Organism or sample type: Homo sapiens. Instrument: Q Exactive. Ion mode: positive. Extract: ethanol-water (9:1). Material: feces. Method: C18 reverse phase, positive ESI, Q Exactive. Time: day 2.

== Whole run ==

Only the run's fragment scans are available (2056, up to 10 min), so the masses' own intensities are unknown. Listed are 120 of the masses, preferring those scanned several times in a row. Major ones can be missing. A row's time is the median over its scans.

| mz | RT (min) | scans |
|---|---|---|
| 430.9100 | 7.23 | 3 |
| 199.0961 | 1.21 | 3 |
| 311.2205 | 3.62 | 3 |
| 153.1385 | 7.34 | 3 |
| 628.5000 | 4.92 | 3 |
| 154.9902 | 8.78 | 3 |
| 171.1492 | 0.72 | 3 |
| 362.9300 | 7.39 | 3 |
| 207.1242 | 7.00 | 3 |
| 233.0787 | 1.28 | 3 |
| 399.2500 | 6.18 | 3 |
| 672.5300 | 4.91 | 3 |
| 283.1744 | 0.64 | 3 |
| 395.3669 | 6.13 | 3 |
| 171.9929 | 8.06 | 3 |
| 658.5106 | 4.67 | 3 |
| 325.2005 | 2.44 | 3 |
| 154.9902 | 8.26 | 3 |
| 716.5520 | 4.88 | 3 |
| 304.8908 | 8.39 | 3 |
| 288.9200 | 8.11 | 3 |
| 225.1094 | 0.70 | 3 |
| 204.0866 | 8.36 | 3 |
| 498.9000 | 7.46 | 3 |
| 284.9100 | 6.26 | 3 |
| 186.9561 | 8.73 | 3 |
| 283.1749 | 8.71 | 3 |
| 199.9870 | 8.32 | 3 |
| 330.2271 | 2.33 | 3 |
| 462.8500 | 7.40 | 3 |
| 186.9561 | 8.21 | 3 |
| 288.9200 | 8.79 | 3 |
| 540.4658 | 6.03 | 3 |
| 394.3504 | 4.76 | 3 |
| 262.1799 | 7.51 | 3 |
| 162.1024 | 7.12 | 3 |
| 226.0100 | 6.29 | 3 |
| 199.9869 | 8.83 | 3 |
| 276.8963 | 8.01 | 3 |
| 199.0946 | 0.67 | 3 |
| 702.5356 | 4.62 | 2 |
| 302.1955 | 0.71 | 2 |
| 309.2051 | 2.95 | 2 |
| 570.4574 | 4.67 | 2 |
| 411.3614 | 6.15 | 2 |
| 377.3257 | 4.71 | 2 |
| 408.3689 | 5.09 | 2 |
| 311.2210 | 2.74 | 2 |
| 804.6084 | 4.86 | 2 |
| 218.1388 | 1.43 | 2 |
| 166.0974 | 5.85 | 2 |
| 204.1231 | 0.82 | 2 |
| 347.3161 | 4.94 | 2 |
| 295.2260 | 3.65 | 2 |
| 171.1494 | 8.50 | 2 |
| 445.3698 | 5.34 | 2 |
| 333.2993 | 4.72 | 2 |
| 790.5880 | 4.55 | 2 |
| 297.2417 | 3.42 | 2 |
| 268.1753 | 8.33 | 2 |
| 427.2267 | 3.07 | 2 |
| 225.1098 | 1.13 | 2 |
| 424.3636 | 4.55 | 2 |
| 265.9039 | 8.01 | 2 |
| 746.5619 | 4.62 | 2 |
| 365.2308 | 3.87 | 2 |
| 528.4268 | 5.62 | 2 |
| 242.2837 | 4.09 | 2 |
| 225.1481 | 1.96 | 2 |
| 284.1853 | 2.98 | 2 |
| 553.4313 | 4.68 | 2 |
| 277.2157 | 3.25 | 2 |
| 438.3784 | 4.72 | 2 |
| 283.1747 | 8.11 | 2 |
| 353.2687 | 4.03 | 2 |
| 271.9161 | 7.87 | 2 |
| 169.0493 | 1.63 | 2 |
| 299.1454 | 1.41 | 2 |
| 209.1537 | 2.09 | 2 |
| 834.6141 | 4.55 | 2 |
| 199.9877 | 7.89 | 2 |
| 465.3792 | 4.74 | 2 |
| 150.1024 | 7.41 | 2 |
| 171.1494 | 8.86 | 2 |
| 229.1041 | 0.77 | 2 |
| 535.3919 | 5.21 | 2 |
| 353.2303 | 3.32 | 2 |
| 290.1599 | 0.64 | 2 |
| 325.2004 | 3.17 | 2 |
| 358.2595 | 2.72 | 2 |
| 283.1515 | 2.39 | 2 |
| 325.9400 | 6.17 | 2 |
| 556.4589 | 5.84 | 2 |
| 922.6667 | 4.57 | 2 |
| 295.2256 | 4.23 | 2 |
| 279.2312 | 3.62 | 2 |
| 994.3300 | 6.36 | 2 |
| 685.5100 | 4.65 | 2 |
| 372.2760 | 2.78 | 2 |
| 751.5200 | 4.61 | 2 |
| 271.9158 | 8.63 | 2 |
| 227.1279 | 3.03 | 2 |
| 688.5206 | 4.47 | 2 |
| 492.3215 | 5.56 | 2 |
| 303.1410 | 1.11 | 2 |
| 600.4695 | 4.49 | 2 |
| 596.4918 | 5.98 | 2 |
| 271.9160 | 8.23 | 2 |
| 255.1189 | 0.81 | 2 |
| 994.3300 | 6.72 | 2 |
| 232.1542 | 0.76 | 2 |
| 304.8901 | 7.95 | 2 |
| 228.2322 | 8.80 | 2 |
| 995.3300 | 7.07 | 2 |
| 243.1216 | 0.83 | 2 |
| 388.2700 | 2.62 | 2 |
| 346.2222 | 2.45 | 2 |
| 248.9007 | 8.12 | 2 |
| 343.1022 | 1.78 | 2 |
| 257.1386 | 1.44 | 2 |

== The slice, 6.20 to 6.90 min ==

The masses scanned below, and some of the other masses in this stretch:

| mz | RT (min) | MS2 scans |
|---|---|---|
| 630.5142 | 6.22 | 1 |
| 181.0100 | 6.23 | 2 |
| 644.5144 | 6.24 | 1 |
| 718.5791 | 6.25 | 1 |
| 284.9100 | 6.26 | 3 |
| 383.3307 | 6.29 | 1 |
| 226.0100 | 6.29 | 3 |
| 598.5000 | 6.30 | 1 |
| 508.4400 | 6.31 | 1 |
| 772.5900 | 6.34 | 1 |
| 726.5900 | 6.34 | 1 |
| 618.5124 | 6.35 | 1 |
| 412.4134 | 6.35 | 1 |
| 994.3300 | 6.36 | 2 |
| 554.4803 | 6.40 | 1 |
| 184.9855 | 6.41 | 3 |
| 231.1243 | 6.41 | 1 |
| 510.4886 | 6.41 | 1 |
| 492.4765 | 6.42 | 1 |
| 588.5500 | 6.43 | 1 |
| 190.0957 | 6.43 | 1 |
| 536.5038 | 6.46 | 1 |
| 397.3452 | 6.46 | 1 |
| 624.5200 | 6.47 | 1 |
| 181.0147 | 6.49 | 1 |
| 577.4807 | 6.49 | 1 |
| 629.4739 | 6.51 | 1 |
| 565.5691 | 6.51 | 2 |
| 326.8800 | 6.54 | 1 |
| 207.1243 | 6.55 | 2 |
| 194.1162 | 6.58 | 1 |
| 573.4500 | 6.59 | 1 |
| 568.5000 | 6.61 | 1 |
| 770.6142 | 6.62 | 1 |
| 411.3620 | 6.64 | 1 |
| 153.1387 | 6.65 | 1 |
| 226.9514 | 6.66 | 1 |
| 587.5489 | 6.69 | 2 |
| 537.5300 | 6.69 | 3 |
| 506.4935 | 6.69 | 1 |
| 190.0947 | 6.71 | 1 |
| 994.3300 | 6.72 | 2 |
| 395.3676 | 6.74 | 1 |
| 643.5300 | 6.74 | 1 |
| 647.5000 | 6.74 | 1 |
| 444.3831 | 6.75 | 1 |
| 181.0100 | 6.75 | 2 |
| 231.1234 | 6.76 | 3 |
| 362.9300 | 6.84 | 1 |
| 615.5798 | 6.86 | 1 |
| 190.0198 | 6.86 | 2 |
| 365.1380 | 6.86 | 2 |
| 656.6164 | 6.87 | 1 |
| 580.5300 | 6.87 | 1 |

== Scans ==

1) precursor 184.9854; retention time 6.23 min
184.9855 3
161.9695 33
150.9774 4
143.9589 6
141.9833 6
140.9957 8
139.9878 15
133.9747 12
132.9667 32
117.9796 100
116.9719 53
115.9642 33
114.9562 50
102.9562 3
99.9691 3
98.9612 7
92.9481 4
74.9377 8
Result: Likely inorganic or metal-containing ion. Estimated probability 0.80.

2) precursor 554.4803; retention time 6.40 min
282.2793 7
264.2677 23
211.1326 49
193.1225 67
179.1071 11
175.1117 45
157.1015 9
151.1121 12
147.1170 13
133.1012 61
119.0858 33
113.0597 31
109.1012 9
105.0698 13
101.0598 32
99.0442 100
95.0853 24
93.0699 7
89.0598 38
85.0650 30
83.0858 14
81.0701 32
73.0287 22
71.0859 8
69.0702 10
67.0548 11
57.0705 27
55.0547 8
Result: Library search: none. Ranked ion formulas (unconfirmed): C33H64NO5+ 0.39. Low-mass fragments fit 157.1015 C12H13+, 151.1121 C10H15O+, 147.1170 C11H15+, 133.1012 C10H13+, 119.0858 C9H11+, 109.1012 C8H13+, 105.0698 C8H9+, 95.0853 C7H11+, 93.0699 C7H9+, 89.0598 C4H9O2+, 83.0858 C6H11+, 81.0701 C6H9+, 73.0287 C3H5O2+, 71.0859 C5H11+, 69.0702 C5H9+, 67.0548 C5H7+, 57.0705 C4H9+, 55.0547 C4H7+. Possible markers: 89.0598 (polyethylene glycol unit).

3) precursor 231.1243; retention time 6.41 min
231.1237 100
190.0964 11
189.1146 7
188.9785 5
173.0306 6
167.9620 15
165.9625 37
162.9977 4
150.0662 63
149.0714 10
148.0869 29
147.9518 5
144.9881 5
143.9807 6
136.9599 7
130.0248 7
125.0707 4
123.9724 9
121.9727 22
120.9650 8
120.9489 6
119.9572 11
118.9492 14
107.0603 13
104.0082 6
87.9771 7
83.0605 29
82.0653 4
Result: Likely formula C12H14N4O ([M+H]+, ion C12H15N4O+). This scan alone may not settle the call. Estimated probability 0.88.
Annotated peaks: m/z 231.1237 C12H15N4O+ precursor; m/z 190.0964 C10H12N3O+ (C2H3N lost); m/z 150.0662 C7H8N3O+ (C5H7N lost); m/z 149.0714 C8H9N2O+ (C4H6N2 lost); m/z 148.0869 C8H10N3+ (C4H5NO lost); m/z 125.0707 C6H9N2O+; m/z 107.0603 C6H7N2+; m/z 83.0605 C4H7N2+; m/z 82.0653 C5H8N+

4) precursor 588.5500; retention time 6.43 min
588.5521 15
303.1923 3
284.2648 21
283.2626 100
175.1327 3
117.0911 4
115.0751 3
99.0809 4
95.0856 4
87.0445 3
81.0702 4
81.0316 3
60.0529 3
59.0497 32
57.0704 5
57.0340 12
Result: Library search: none. No formula scored well. Low-mass fragments fit 59.0497 C3H7O+, 57.0704 C4H9+, 57.0340 C3H5O+.

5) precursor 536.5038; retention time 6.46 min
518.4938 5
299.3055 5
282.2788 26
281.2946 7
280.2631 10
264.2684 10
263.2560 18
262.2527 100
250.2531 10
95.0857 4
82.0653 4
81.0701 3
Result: Tentatively the lipid Cer 34:2;O2 (C34H65NO3, [M+H]+). Estimated probability 0.53.
Annotated peaks: m/z 518.4938 C34H64NO2+ (H2O lost); m/z 282.2788 C18H36NO+; m/z 280.2631 C18H34NO+; m/z 264.2684 C18H34N+; m/z 262.2527 C18H32N+; m/z 250.2531 C17H32N+; m/z 82.0653 C5H8N+

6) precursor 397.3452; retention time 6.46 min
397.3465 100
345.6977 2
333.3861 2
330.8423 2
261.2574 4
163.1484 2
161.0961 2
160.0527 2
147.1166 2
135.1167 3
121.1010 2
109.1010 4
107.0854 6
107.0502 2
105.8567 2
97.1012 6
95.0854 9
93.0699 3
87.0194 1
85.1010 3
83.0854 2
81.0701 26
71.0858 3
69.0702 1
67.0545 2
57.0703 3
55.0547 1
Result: Likely formula C28H44O ([M+H]+, ion C28H45O+). Estimated probability 0.73.
Annotated peaks: m/z 397.3465 C28H45O+ precursor; m/z 261.2574 C19H33+; m/z 163.1484 C12H19+; m/z 161.0961 C11H13O+; m/z 147.1166 C11H15+; m/z 135.1167 C10H15+; m/z 121.1010 C9H13+; m/z 109.1010 C8H13+; m/z 107.0854 C8H11+; m/z 97.1012 C7H13+; m/z 95.0854 C7H11+; m/z 93.0699 C7H9+; m/z 85.1010 C6H13+; m/z 83.0854 C6H11+; m/z 81.0701 C6H9+; m/z 71.0858 C5H11+; m/z 69.0702 C5H9+; m/z 67.0545 C5H7+; m/z 57.0703 C4H9+; m/z 55.0547 C4H7+
Chance of each structure for C28H44O [M+H]+: campesta-3,5-dien-7-one, CC(C)C(C)CCC(C)C1CCC2C3C(=O)C=C4C=CCCC4(C)C3CCC12C, p=0.10; something else, p=0.90

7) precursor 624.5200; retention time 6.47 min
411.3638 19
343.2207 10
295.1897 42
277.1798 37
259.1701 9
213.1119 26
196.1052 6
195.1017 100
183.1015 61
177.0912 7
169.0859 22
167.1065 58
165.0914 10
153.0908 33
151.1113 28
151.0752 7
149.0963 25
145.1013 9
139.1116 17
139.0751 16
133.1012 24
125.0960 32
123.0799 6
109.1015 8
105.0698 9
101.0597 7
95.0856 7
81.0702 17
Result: Best ion formula, uncertain: C37H70NO6+. Estimated probability 0.52.
Annotated peaks: m/z 295.1897 C17H27O4+; m/z 277.1798 C17H25O3+; m/z 259.1701 C17H23O2+; m/z 213.1119 C11H17O4+; m/z 195.1017 C11H15O3+; m/z 183.1015 C10H15O3+; m/z 177.0912 C11H13O2+; m/z 169.0859 C9H13O3+; m/z 167.1065 C10H15O2+; m/z 165.0914 C10H13O2+; m/z 153.0908 C9H13O2+; m/z 151.1113 C10H15O+; m/z 151.0752 C9H11O2+; m/z 149.0963 C10H13O+; m/z 145.1013 C11H13+; m/z 139.1116 C9H15O+; m/z 139.0751 C8H11O2+; m/z 133.1012 C10H13+; m/z 125.0960 C8H13O+; m/z 123.0799 C8H11O+; m/z 109.1015 C8H13+; m/z 105.0698 C8H9+; m/z 101.0597 C5H9O2+; m/z 95.0856 C7H11+; m/z 81.0702 C6H9+

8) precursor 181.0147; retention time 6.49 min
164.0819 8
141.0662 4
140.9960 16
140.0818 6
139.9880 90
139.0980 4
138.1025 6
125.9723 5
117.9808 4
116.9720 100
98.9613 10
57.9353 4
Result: Probably not a sample metabolite as such: nickel adduct ion, NiC6H9N3+. Estimated probability 0.54.

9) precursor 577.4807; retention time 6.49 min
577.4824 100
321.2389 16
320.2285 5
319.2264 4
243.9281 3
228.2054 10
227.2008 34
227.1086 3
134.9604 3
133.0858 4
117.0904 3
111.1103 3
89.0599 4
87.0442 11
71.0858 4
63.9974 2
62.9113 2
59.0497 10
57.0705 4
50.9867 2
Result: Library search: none. No formula scored well. Low-mass fragments fit 89.0599 C4H9O2+, 87.0442 C4H7O2+, 71.0858 C5H11+, 59.0497 C3H7O+, 57.0705 C4H9+.

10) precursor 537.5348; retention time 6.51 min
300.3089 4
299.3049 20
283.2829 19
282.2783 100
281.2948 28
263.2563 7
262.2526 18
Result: Tentatively N-[2-(hexadecanoylamino)ethyl]hexadecanamide, CCCCCCCCCCCCCCCC(=O)NCCNC(=O)CCCCCCCCCCCCCCC or a related isomer (C34H68N2O2, [M+H]+). Estimated probability 0.67.
Annotated peaks: m/z 299.3049 C18H39N2O+; m/z 282.2783 C18H36NO+; m/z 281.2948 C18H37N2+; m/z 262.2526 C18H32N+

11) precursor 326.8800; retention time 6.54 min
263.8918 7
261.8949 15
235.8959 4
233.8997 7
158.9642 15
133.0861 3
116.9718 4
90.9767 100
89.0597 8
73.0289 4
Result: Likely inorganic or metal-containing ion. Estimated probability 0.80.

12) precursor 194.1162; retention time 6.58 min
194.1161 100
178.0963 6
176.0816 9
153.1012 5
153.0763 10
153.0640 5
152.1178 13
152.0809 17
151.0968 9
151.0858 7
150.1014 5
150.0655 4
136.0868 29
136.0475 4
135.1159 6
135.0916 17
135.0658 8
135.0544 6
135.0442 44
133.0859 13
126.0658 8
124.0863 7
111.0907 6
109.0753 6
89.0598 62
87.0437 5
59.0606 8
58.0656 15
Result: Best ion formula, uncertain: C11H16NO2+. This scan alone may not settle the call.

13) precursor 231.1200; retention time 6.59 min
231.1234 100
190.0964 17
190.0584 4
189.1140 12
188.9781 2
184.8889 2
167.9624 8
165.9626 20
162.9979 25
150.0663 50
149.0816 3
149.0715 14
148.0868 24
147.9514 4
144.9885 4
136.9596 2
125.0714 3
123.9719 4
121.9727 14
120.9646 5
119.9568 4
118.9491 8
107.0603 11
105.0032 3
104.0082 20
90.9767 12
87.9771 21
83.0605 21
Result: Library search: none. No formula scored well. Low-mass fragments fit 107.0603 C6H7N2+, 83.0605 C4H7N2+.

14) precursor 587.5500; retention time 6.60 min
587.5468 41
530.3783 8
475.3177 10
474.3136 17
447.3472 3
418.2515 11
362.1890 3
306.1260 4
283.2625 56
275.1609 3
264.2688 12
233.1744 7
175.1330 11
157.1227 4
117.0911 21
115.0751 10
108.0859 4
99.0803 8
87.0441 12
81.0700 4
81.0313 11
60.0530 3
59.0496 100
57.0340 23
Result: Tentatively N-[2-(hexadecanoylamino)ethyl]octadecanamide, CCCCCCCCCCCCCCCCCC(=O)NCCNC(=O)CCCCCCCCCCCCCCC or a related isomer (C36H72N2O2, [M+Na]+). Another ion of the same compound would help confirm this. Estimated probability 0.58.
Annotated peaks: m/z 587.5468 C36H72N2NaO2+ precursor; m/z 283.2625 C18H35O2+; m/z 264.2688 C18H34N+; m/z 117.0911 C6H13O2+; m/z 115.0751 C6H11O2+; m/z 99.0803 C6H11O+; m/z 87.0441 C4H7O2+; m/z 81.0313 C3H6NaO+; m/z 59.0496 C3H7O+; m/z 57.0340 C3H5O+

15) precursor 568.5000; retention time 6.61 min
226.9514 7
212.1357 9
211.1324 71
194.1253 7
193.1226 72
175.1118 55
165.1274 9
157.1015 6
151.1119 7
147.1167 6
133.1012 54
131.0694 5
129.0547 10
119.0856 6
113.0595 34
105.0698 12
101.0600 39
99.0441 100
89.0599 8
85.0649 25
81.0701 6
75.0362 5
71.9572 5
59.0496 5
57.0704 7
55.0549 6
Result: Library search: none. No formula scored well. Low-mass fragments fit 157.1015 C12H13+, 147.1167 C11H15+, 133.1012 C10H13+, 119.0856 C9H11+, 105.0698 C8H9+, 101.0600 C5H9O2+, 89.0599 C4H9O2+, 81.0701 C6H9+, 59.0496 C3H7O+, 57.0704 C4H9+, 55.0549 C4H7+.

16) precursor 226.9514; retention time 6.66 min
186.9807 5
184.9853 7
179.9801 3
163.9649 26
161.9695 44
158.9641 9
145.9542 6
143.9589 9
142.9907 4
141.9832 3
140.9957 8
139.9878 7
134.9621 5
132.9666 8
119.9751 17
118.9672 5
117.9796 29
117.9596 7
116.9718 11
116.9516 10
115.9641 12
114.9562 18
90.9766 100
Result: Likely salt cluster ion. Estimated probability 0.80.

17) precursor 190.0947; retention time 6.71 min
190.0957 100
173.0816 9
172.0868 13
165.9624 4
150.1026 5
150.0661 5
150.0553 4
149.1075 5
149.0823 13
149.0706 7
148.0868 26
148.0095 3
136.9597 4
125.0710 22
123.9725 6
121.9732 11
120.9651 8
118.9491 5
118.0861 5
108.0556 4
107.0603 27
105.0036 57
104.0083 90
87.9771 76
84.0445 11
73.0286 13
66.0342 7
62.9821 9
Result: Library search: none. No formula scored well. Low-mass fragments fit 118.0861 C5H12NO2+, 107.0603 C6H7N2+, 84.0445 C4H6NO+, 66.0342 C4H4N+.

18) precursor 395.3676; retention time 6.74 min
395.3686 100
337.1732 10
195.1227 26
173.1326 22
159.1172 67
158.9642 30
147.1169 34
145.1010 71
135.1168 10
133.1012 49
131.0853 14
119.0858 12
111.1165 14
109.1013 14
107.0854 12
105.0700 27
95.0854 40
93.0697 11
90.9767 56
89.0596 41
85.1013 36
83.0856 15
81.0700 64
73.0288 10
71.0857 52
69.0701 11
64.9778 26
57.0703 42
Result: Likely formula C29H50O2 ([M+H-2H2O]+, ion C29H47+). Estimated probability 0.82. Class: Steroids and steroid derivatives.
Annotated peaks: m/z 395.3686 C29H47+ precursor; m/z 173.1326 C13H17+; m/z 159.1172 C12H15+; m/z 147.1169 C11H15+; m/z 145.1010 C11H13+; m/z 135.1168 C10H15+; m/z 133.1012 C10H13+; m/z 131.0853 C10H11+; m/z 119.0858 C9H11+; m/z 111.1165 C8H15+; m/z 109.1013 C8H13+; m/z 107.0854 C8H11+; m/z 105.0700 C8H9+; m/z 95.0854 C7H11+; m/z 93.0697 C7H9+; m/z 85.1013 C6H13+; m/z 83.0856 C6H11+; m/z 81.0700 C6H9+; m/z 71.0857 C5H11+; m/z 69.0701 C5H9+; m/z 57.0703 C4H9+

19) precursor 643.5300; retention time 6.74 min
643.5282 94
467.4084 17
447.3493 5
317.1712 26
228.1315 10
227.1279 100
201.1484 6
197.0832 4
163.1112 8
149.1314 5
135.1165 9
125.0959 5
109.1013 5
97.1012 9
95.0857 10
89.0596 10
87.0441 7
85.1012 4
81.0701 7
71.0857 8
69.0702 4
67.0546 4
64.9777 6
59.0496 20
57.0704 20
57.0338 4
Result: Best ion formula, uncertain: C41H71O5+. Estimated probability 0.51.
Annotated peaks: m/z 643.5282 C41H71O5+ precursor; m/z 467.4084 C29H55O4+; m/z 447.3493 C28H47O4+; m/z 227.1279 C12H19O4+; m/z 201.1484 C11H21O3+; m/z 163.1112 C11H15O+; m/z 135.1165 C10H15+; m/z 125.0959 C8H13O+; m/z 109.1013 C8H13+; m/z 97.1012 C7H13+; m/z 95.0857 C7H11+; m/z 87.0441 C4H7O2+; m/z 85.1012 C6H13+; m/z 81.0701 C6H9+; m/z 71.0857 C5H11+; m/z 69.0702 C5H9+; m/z 67.0546 C5H7+; m/z 59.0496 C3H7O+; m/z 57.0704 C4H9+; m/z 57.0338 C3H5O+

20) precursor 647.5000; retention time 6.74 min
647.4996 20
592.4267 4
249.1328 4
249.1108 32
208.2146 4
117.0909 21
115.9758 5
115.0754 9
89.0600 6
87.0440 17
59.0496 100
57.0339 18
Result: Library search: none. Ranked ion formulas (unconfirmed): C36H72O7P+ 0.75; C38H67N2O6+ 0.19. If right, neutral C36H71O7P, [M+H]+. If C36H72O7P+: assigned product ions: 249.1108 C14H17O4+, 117.0909 C6H13O2+, 115.0754 C6H11O2+, 87.0440 C4H7O2+, 59.0496 C3H7O+, 57.0339 C3H5O+.

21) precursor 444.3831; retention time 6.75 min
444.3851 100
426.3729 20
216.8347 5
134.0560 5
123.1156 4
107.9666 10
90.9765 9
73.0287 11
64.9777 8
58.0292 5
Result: Best ion formula, uncertain: C29H50NO2+.

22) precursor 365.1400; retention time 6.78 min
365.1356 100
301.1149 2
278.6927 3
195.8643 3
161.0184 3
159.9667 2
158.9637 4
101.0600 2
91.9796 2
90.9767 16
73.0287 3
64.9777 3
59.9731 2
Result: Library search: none. No formula scored well. Low-mass fragments fit 101.0600 C5H9O2+, 73.0287 C3H5O2+.

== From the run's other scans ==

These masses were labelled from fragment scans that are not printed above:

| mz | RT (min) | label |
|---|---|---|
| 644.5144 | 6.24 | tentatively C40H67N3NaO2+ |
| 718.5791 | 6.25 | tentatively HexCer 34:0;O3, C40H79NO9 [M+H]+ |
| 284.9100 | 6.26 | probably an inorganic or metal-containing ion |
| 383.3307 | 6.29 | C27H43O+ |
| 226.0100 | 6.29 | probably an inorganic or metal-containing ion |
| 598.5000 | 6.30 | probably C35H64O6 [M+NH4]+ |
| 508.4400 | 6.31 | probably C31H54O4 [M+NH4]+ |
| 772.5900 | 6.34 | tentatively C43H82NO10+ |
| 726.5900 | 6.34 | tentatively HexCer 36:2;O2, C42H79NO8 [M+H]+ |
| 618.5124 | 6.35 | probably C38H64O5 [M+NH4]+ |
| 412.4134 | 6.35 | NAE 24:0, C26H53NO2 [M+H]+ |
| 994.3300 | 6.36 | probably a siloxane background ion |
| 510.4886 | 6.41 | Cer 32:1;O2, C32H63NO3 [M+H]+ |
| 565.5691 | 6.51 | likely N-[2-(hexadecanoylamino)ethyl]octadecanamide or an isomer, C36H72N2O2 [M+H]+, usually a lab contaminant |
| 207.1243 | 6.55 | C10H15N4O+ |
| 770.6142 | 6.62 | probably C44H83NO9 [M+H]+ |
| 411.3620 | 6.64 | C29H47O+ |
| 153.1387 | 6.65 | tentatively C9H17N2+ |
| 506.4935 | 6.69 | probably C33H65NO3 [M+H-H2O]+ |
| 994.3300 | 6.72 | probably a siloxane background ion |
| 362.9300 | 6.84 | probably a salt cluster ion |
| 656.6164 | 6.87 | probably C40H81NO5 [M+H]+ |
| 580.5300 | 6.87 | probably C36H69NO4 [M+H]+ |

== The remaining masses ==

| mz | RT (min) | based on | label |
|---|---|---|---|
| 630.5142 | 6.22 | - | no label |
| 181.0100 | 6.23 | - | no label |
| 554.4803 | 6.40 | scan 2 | no label |
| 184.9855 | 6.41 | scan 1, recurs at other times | probably an inorganic or metal-containing ion (perhaps background, or a peak's tail) |
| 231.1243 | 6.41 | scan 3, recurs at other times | probably C12H14N4O [M+H]+ (perhaps background, or a peak's tail) |
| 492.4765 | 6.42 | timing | probably [M+H-H2O]+ of the molecule that gives 510.4886 (Cer 32:1;O2) |
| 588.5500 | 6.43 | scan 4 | no label |
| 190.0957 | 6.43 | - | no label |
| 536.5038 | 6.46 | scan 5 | tentatively Cer 34:2;O2, C34H65NO3 [M+H]+ |
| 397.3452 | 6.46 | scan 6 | probably C28H44O [M+H]+ |
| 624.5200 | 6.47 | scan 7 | tentatively C37H70NO6+ |
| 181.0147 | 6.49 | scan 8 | probably a nickel adduct ion |
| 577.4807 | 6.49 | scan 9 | no label |
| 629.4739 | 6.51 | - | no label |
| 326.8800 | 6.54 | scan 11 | probably an inorganic or metal-containing ion |
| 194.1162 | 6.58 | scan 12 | tentatively C11H16NO2+ |
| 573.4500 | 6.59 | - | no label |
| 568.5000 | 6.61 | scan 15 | no label |
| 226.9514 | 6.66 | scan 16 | probably a salt cluster ion |
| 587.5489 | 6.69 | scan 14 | tentatively N-[2-(hexadecanoylamino)ethyl]octadecanamide or an isomer, C36H72N2O2 [M+Na]+, usually a lab contaminant |
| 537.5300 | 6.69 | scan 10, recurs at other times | tentatively N-[2-(hexadecanoylamino)ethyl]hexadecanamide or an isomer, C34H68N2O2 [M+H]+, usually a lab contaminant (perhaps background, or a peak's tail) |
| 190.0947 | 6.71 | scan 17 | no label |
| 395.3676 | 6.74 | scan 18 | probably C29H50O2 [M+H-2H2O]+ |
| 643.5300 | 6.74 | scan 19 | tentatively C41H71O5+ |
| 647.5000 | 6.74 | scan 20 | no label |
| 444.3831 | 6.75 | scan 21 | tentatively C29H50NO2+ |
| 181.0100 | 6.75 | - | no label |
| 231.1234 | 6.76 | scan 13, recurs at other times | no label (perhaps background, or a peak's tail) |
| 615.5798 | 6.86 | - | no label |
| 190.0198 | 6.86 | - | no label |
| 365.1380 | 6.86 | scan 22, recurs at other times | no label (perhaps background, or a peak's tail) |

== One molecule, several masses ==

- At 6.41 min, 2 masses probably come from one molecule, Cer 32:1;O2 (C32H63NO3): 510.4886 [M+H]+ and 492.4765 [M+H-H2O]+.